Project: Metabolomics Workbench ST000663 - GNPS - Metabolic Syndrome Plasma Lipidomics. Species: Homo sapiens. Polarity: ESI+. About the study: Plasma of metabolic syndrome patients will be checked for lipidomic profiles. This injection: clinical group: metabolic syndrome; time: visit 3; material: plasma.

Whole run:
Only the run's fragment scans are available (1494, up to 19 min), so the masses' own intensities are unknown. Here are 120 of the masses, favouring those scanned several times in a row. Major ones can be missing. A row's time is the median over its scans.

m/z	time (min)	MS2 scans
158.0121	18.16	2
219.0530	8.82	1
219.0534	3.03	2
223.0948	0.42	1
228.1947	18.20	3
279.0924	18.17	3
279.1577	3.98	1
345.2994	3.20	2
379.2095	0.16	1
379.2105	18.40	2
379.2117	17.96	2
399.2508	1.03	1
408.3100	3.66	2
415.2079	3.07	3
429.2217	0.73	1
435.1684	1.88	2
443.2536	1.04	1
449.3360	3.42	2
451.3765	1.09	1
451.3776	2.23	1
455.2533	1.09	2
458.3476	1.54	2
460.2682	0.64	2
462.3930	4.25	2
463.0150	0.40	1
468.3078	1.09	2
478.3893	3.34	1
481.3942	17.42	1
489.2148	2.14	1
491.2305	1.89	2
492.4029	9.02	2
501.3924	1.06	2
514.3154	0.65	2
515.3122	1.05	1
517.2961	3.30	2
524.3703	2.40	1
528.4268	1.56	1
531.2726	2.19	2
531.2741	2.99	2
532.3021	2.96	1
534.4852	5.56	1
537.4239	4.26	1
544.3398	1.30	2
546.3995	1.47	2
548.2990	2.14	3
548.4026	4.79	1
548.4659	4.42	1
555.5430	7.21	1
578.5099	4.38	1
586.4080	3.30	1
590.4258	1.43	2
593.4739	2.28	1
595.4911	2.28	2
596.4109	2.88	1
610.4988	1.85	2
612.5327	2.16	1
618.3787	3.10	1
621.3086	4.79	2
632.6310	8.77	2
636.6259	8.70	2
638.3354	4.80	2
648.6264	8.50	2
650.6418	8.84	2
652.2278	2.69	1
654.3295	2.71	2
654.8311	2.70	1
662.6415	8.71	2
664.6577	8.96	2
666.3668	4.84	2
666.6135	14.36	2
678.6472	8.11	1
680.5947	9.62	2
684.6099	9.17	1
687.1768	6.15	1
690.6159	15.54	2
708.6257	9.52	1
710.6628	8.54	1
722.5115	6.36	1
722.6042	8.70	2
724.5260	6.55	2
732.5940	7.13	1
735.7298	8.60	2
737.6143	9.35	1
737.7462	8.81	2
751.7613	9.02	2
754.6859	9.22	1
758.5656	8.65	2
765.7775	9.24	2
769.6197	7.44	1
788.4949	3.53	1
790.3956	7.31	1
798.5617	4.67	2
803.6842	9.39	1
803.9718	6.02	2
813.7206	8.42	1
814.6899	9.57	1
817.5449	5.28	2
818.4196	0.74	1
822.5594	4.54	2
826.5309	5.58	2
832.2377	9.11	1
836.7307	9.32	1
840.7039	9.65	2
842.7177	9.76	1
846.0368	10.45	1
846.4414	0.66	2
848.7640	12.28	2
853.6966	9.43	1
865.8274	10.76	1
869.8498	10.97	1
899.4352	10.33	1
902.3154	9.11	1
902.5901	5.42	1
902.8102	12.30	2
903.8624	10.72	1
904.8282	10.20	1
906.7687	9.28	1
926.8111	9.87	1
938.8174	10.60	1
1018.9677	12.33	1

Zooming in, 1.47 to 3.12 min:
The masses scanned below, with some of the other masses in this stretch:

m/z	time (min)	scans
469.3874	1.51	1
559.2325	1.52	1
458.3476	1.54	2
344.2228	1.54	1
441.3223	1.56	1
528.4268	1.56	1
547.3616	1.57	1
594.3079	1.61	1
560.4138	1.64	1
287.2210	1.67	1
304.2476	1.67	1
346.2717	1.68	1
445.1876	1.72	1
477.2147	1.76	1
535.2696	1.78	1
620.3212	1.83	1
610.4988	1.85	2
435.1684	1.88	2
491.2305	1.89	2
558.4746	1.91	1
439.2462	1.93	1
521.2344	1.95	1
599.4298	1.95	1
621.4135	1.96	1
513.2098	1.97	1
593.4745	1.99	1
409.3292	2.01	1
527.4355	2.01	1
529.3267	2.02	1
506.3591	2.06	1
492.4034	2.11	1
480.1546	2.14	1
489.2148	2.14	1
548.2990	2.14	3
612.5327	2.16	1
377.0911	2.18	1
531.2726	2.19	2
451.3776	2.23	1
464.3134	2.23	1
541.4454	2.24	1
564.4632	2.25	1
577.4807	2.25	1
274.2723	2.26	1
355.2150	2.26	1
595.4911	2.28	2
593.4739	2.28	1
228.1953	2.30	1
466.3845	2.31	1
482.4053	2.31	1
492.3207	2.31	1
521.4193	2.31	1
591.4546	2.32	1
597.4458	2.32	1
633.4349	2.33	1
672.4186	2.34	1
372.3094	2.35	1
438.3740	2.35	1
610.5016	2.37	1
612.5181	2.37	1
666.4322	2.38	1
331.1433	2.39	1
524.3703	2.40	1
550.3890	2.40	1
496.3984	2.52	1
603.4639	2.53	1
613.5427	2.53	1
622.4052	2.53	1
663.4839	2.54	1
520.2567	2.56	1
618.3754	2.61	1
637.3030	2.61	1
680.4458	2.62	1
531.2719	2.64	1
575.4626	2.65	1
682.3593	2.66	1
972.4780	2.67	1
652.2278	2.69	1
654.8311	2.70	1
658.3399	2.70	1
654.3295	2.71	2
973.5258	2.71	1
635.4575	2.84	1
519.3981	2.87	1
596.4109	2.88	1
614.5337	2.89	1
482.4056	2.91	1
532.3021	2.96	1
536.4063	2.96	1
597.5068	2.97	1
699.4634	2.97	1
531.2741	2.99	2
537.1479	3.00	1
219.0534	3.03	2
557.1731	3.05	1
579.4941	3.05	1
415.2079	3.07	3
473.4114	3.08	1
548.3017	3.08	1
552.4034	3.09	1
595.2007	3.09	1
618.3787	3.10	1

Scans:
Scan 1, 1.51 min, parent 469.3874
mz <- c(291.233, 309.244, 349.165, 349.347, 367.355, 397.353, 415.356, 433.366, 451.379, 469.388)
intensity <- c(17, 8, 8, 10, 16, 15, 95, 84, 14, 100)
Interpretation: C28H53O5+; most likely C28H52O5 as [M+H]+. No structure assigned.
Peak assignments: 309.244 C19H33O3+ (C9H20O2 lost) | 349.347 C24H45O+ (C4H8O4 lost) | 367.355 C24H47O2+ (C4H6O3 lost) | 415.356 C28H47O2+ (3 H2O lost) | 433.366 C28H49O3+ (2 H2O lost) | 451.379 C28H51O4+ (H2O lost) | 469.388 C28H53O5+ precursor

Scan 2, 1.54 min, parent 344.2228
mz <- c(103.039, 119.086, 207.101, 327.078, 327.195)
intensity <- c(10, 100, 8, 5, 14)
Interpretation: Ranked ion formulas (unconfirmed): C21H30NO3+, score 0.54; C18H34NO3S+, score 0.29. If C21H30NO3+: fragments: 327.195 C21H27O3+, 207.101 C12H15O3+, 119.086 C9H11+, 103.039 C4H7O3+. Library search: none.

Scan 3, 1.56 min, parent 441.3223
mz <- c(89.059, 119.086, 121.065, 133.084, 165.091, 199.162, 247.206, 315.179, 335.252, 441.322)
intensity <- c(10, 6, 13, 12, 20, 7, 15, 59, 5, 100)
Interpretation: C25H45O6+; most likely C25H44O6 as [M+H]+. No structure assigned.
Peak assignments: 119.086 C9H11+ | 121.065 C8H9O+ | 165.091 C10H13O2+ | 247.206 C17H27O+ (C8H18O5 lost) | 315.179 C16H27O6+ (C9H18 lost) | 441.322 C25H45O6+ precursor

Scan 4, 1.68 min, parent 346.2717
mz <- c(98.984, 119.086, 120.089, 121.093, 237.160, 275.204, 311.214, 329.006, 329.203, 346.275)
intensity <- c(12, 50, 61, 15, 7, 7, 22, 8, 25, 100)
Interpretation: Tentative composition C22H36NO2+.

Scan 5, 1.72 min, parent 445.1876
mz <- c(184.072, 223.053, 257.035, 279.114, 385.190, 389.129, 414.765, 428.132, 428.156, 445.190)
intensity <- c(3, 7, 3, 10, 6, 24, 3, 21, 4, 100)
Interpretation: Neutral losses: C4H8 to 389.129. No confident formula. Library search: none.

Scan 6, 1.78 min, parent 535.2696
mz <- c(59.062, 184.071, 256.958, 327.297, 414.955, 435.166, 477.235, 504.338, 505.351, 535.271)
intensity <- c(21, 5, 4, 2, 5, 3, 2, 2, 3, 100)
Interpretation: Tentative composition C21H39N6O10+. The call may need more than this one scan.

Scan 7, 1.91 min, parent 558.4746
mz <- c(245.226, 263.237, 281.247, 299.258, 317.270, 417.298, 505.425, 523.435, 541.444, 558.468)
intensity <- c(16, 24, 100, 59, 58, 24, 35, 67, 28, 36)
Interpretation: Tentative composition C32H64NO6+.
Peak assignments: 245.226 C18H29+ | 263.237 C18H31O+ | 281.247 C18H33O2+ | 299.258 C18H35O3+ | 317.270 C18H37O4+ | 505.425 C32H57O4+ (2 H2O + NH3 lost) | 523.435 C32H59O5+ (H2O + NH3 lost) | 541.444 C32H61O6+ (NH3 lost) | 558.468 C32H64NO6+ precursor

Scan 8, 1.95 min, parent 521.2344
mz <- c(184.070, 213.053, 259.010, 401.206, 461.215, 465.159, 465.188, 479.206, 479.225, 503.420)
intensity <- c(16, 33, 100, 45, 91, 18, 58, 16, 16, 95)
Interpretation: Neutral losses: C2H2O to 479.225, C2H4O2 to 461.215. No confident formula. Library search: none.

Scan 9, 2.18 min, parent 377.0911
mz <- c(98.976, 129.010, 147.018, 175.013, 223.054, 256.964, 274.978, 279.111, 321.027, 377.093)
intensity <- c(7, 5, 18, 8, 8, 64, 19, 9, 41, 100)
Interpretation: Probably not a sample metabolite as such: iron adduct ion, FeC17H23NO5+.

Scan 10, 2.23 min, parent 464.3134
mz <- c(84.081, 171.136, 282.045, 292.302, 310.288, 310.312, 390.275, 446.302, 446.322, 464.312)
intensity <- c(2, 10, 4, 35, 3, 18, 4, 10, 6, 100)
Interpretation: Lipid LPE O-18:2 (C23H46NO6P, [M+H]+); chains and positions are not fixed.
Peak assignments: 84.081 C5H10N+ | 292.302 C20H38N+ (C3H9O6P lost) | 310.312 C20H40NO+ (C3H7O5P lost) | 390.275 C20H41NO4P+ (C3H6O2 lost) | 446.302 C23H45NO5P+ (H2O lost) | 464.312 C23H47NO6P+ precursor

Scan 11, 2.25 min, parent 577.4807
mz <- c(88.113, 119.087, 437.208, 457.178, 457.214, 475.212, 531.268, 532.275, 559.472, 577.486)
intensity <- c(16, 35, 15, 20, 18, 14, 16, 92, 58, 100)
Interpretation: Tentative composition C36H65O5+. This scan alone may not settle the call.

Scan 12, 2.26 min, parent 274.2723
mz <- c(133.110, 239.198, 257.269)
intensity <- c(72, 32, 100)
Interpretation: Tentative composition C16H36NO2+.

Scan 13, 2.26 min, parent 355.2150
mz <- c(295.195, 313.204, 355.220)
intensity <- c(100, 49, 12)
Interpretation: Neutral losses: C2H4O2 to 295.195. Ranked ion formulas (unconfirmed): C17H31N4O2S+, score 0.09. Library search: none.

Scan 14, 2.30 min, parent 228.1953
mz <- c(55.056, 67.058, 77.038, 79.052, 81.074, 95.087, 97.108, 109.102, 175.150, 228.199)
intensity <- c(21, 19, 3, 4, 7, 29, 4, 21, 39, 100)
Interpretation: Small ions: 109.102 C8H13+, 95.087 C7H11+. No confident formula. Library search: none.

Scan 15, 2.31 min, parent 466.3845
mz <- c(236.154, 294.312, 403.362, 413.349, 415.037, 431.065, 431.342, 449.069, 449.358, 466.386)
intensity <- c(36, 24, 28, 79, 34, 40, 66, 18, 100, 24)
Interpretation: Tentative composition C28H52NO4+. This scan alone may not settle the call.

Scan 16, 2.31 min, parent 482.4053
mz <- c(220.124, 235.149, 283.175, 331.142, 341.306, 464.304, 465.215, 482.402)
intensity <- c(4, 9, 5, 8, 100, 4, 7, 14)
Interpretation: Tentative composition C25H56NO7+. This scan alone may not settle the call. Some main peaks are unassigned, so the spectrum may be mixed.

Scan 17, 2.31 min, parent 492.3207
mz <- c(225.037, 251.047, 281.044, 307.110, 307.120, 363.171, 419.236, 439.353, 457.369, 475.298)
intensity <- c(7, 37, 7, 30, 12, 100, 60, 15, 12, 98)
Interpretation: C28H47NO4P+; most likely C28H43O4P as [M+NH4]+. No structure assigned. Likely class: Organic phosphoric acids and derivatives.
Chance of each structure for C28H43O4P [M+NH4]+: bis(2,4-ditert-butylphenyl) hydrogen phosphate, CC(C)(C)c1ccc(OP(=O)(O)Oc2ccc(C(C)(C)C)cc2C(C)(C)C)c(C(C)(C)C)c1, p=0.42 | something else, p=0.58
Peak assignments: 251.047 C12H12O4P+ | 307.110 C16H20O4P+ (C12H27N lost) | 363.171 C20H28O4P+ (C8H19N lost) | 419.236 C24H36O4P+ (C4H11N lost) | 475.298 C28H44O4P+ (NH3 lost)

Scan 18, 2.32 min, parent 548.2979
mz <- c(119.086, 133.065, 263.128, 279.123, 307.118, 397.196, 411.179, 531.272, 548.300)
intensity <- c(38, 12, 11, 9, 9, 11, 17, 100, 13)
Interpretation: C33H42NO6+; most likely C33H38O6 as [M+NH4]+. No structure assigned.
Peak assignments: 119.086 C9H11+ | 133.065 C9H9O+ | 263.128 C15H19O4+ | 279.123 C15H19O5+ | 307.118 C16H19O6+ | 411.179 C24H27O6+ (C9H15N lost) | 531.272 C33H39O6+ (NH3 lost) | 548.300 C33H42NO6+ precursor

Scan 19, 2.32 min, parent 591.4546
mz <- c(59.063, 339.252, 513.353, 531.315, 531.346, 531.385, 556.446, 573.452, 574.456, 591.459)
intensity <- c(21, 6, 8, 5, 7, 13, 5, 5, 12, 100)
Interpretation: Composition C34H64NaO6+; not identified further. This ion alone may not settle the call.

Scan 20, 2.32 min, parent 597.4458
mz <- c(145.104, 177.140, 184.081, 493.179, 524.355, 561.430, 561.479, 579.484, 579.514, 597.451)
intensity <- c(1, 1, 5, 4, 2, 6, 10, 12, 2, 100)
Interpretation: Tentative composition C36H62NaO5+. This ion alone may not settle the call.

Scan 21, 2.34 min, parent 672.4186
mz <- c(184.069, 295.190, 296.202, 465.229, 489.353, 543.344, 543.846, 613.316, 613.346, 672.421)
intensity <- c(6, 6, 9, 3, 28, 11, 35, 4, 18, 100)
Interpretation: Tentative composition C33H64NNaO9P+. Likely class: Glycerophospholipids.
Peak assignments: 296.202 C20H26NO+ | 613.346 C30H55NaO9P+ (C3H9N lost) | 672.421 C33H64NNaO9P+ precursor

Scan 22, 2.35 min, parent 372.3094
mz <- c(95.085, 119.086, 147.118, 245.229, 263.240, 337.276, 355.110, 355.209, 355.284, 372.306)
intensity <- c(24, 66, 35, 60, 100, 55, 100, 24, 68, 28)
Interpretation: Composition C21H42NO4+; not identified further. This scan alone may not settle the call. Some main peaks are unassigned, so the spectrum may be mixed.

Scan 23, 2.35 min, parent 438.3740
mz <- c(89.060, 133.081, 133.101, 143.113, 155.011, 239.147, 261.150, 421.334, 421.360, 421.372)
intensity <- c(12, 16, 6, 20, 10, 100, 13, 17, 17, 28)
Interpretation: Composition C23H52NO6+; not identified further. This scan alone may not settle the call.

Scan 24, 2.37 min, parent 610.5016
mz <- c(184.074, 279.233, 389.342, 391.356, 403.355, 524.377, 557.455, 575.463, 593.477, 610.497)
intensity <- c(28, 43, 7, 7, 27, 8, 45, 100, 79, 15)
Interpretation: C36H68NO6+; most likely C36H64O6 as [M+NH4]+. No structure assigned.
Peak assignments: 279.233 C18H31O2+ | 389.342 C26H45O2+ | 391.356 C26H47O2+ | 403.355 C27H47O2+ | 557.455 C36H61O4+ (2 H2O + NH3 lost) | 593.477 C36H65O6+ (NH3 lost)

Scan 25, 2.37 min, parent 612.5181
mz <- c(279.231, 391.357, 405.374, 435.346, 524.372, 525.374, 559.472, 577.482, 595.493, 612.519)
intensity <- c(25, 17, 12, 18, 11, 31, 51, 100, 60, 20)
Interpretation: C36H70NO6+; most likely C36H66O6 as [M+NH4]+. No structure assigned.
Peak assignments: 279.231 C18H31O2+ | 391.357 C26H47O2+ | 405.374 C27H49O2+ | 559.472 C36H63O4+ (2 H2O + NH3 lost) | 577.482 C36H65O5+ (H2O + NH3 lost) | 595.493 C36H67O6+ (NH3 lost) | 612.519 C36H70NO6+ precursor

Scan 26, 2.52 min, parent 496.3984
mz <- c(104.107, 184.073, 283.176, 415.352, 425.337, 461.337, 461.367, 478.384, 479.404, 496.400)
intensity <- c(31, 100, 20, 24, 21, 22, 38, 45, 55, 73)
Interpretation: Neutral losses: H2O + NH3 to 461.367. Small ions: 104.107 C5H14NO+. No confident formula. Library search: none.

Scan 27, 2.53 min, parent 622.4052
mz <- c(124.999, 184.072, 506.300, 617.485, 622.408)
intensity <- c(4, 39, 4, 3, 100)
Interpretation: C31H61NO9P+; most likely C31H60NO9P as [M+H]+. No structure assigned.
Peak assignments: 124.999 C2H6O4P+ | 184.072 C5H15NO4P+ | 622.408 C31H61NO9P+ precursor

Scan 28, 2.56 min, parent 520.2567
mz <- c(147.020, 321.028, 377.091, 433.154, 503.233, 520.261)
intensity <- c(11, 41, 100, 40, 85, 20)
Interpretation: Neutral losses: NH3 to 503.233. Ranked ion formulas (unconfirmed): C33H34N3O3+, score 0.51. If C33H34N3O3+: assigned product ions: 503.233 C33H31N2O3+, 433.154 C28H21N2O3+, 377.091 C24H13N2O3+. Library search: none.

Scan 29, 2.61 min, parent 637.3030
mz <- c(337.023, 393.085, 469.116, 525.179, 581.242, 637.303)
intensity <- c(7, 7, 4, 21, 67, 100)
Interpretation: Tentative composition C33H51O8P2+. This ion alone may not settle the call.
Peak assignments: 393.085 C15H23O8P2+ | 469.116 C21H27O8P2+ (C12H24 lost) | 525.179 C25H35O8P2+ (C8H16 lost) | 581.242 C29H43O8P2+ (C4H8 lost) | 637.303 C33H51O8P2+ precursor

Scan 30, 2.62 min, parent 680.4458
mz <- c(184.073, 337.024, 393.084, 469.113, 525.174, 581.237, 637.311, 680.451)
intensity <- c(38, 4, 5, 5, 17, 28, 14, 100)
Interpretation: Tentative composition C34H67NO10P+.

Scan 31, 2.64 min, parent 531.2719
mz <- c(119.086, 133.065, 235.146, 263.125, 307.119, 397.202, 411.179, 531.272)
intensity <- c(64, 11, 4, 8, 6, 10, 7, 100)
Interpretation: Tentative composition C33H39O6+. This ion alone may not settle the call.
Peak assignments: 119.086 C9H11+ | 133.065 C9H9O+ | 307.119 C16H19O6+ | 397.202 C24H29O5+ (C9H10O lost) | 411.179 C24H27O6+ (C9H12 lost) | 531.272 C33H39O6+ precursor

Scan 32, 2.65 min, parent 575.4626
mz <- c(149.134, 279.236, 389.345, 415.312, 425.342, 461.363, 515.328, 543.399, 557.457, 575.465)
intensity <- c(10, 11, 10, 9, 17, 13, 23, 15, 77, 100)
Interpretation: Tentative composition C36H63O5+. This scan alone may not settle the call.
Peak assignments: 389.345 C26H45O2+ (C10H18O3 lost) | 461.363 C29H49O4+ (C7H14O lost) | 557.457 C36H61O4+ (H2O lost) | 575.465 C36H63O5+ precursor

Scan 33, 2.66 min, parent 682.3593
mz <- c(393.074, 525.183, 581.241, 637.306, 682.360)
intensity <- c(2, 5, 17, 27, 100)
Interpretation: Neutral losses: C2H7N to 637.306. Ranked ion formulas (unconfirmed): C31H56NO15+, score 0.18. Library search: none.

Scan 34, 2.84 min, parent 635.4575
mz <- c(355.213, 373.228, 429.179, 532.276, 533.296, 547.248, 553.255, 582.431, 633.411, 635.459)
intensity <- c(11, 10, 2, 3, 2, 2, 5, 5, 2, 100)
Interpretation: No confident formula. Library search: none.

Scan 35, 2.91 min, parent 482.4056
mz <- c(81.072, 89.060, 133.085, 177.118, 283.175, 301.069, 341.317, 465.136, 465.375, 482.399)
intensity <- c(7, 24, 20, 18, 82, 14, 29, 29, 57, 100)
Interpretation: Small ions: 89.060 C4H9O2+. No confident formula. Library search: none.

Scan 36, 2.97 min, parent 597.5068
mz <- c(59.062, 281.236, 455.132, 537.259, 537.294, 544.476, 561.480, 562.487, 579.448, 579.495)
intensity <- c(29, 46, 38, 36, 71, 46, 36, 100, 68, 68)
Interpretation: Tentative composition C36H69O6+.

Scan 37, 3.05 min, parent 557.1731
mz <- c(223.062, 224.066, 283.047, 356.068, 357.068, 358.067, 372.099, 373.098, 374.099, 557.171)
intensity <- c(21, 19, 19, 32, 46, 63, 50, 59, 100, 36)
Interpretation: No confident formula. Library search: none.

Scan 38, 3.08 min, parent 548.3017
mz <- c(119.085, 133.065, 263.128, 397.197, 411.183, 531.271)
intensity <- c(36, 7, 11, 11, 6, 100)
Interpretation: C33H42NO6+; most likely C33H38O6 as [M+NH4]+. No structure assigned.
Peak assignments: 119.085 C9H11+ | 133.065 C9H9O+ | 263.128 C15H19O4+ | 411.183 C24H27O6+ (C9H15N lost) | 531.271 C33H39O6+ (NH3 lost)

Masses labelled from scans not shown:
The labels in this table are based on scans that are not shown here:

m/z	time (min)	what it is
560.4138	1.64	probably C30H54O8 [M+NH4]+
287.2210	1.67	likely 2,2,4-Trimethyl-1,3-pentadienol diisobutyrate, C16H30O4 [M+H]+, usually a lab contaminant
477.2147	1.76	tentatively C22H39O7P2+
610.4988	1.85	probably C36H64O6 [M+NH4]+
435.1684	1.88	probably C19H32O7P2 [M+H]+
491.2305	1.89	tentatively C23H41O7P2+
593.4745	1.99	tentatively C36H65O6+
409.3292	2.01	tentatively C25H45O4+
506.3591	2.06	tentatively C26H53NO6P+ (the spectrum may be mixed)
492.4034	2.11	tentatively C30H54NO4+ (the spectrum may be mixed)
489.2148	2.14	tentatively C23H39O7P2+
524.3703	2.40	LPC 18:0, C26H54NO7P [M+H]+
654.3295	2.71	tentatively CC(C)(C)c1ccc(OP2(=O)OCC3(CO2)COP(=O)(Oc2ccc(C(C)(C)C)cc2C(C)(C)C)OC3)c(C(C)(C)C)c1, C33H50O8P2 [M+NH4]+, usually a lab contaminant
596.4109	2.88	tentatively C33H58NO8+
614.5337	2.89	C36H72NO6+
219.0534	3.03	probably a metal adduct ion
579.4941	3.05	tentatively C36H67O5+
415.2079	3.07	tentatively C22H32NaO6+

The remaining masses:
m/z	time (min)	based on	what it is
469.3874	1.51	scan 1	probably C28H52O5 [M+H]+
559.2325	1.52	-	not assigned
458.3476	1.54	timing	probably [M+NH4]+ of the molecule that gives 441.3223 (C25H44O6)
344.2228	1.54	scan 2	not assigned
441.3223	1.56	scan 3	probably C25H44O6 [M+H]+
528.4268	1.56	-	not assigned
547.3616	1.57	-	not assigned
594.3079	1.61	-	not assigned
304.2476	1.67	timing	probably [M+NH4]+ of the molecule that gives 287.2210 (C16H30O4), usually a lab contaminant
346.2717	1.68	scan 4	tentatively C22H36NO2+
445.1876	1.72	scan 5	not assigned
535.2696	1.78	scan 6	tentatively C21H39N6O10+
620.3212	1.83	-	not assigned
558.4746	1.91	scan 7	tentatively C32H64NO6+
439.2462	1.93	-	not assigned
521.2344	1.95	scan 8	not assigned
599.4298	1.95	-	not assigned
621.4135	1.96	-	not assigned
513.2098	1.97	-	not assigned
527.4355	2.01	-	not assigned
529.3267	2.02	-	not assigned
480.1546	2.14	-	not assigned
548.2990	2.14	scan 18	probably C33H38O6 [M+NH4]+
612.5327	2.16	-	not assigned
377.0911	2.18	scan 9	probably an iron adduct ion
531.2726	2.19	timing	probably [M+H]+ of the molecule that gives 548.2990 (C33H38O6)
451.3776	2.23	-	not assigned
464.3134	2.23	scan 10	LPE O-18:2, C23H46NO6P [M+H]+
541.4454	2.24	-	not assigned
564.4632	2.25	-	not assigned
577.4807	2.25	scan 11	tentatively C36H65O5+
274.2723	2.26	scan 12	tentatively C16H36NO2+
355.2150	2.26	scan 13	not assigned
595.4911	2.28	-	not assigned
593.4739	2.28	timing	probably [M+H]+ of the molecule that gives 610.5016 (C36H64O6)
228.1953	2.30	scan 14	not assigned
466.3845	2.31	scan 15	tentatively C28H52NO4+
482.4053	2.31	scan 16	tentatively C25H56NO7+ (the spectrum may be mixed)
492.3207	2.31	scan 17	probably C28H43O4P [M+NH4]+
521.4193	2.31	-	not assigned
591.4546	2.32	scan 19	probably C34H64NaO6+
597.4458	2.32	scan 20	tentatively C36H62NaO5+
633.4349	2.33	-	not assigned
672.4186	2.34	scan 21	tentatively C33H64NNaO9P+
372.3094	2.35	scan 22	probably C21H42NO4+ (the spectrum may be mixed)
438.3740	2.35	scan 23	probably C23H52NO6+
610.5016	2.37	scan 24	probably C36H64O6 [M+NH4]+
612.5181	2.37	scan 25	probably C36H66O6 [M+NH4]+
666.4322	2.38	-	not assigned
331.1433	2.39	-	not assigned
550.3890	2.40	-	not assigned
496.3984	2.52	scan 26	not assigned
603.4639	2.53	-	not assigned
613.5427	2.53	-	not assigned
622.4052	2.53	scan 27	probably C31H60NO9P [M+H]+
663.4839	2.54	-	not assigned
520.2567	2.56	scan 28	not assigned
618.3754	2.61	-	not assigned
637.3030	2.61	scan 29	tentatively C33H51O8P2+
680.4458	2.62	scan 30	tentatively C34H67NO10P+
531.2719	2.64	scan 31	tentatively C33H39O6+
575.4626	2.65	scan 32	tentatively C36H63O5+
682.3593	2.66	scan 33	not assigned
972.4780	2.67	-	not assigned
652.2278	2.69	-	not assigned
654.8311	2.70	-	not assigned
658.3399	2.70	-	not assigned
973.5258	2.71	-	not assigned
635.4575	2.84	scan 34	not assigned
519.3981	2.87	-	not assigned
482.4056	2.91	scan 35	not assigned
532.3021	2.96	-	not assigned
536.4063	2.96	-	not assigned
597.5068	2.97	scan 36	tentatively C36H69O6+
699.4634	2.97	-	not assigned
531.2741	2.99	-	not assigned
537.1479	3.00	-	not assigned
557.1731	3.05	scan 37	not assigned
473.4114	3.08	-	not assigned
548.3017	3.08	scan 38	probably C33H38O6 [M+NH4]+
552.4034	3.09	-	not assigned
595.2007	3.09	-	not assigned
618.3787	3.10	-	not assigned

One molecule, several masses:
- At 1.56 min, 2 masses probably come from one molecule, C25H44O6: 441.3223 [M+H]+ and 458.3476 [M+NH4]+.
- At 1.67 min, 2 masses probably come from one molecule, likely 2,2,4-Trimethyl-1,3-pentadienol diisobutyrate (C16H30O4), usually a lab contaminant: 287.2210 [M+H]+ and 304.2476 [M+NH4]+.
- At 2.14 min, 2 masses probably come from one molecule, C33H38O6: 548.2990 [M+NH4]+ and 531.2726 [M+H]+.
- At 2.37 min, 2 masses probably come from one molecule, C36H64O6: 610.5016 [M+NH4]+ and 593.4739 [M+H]+.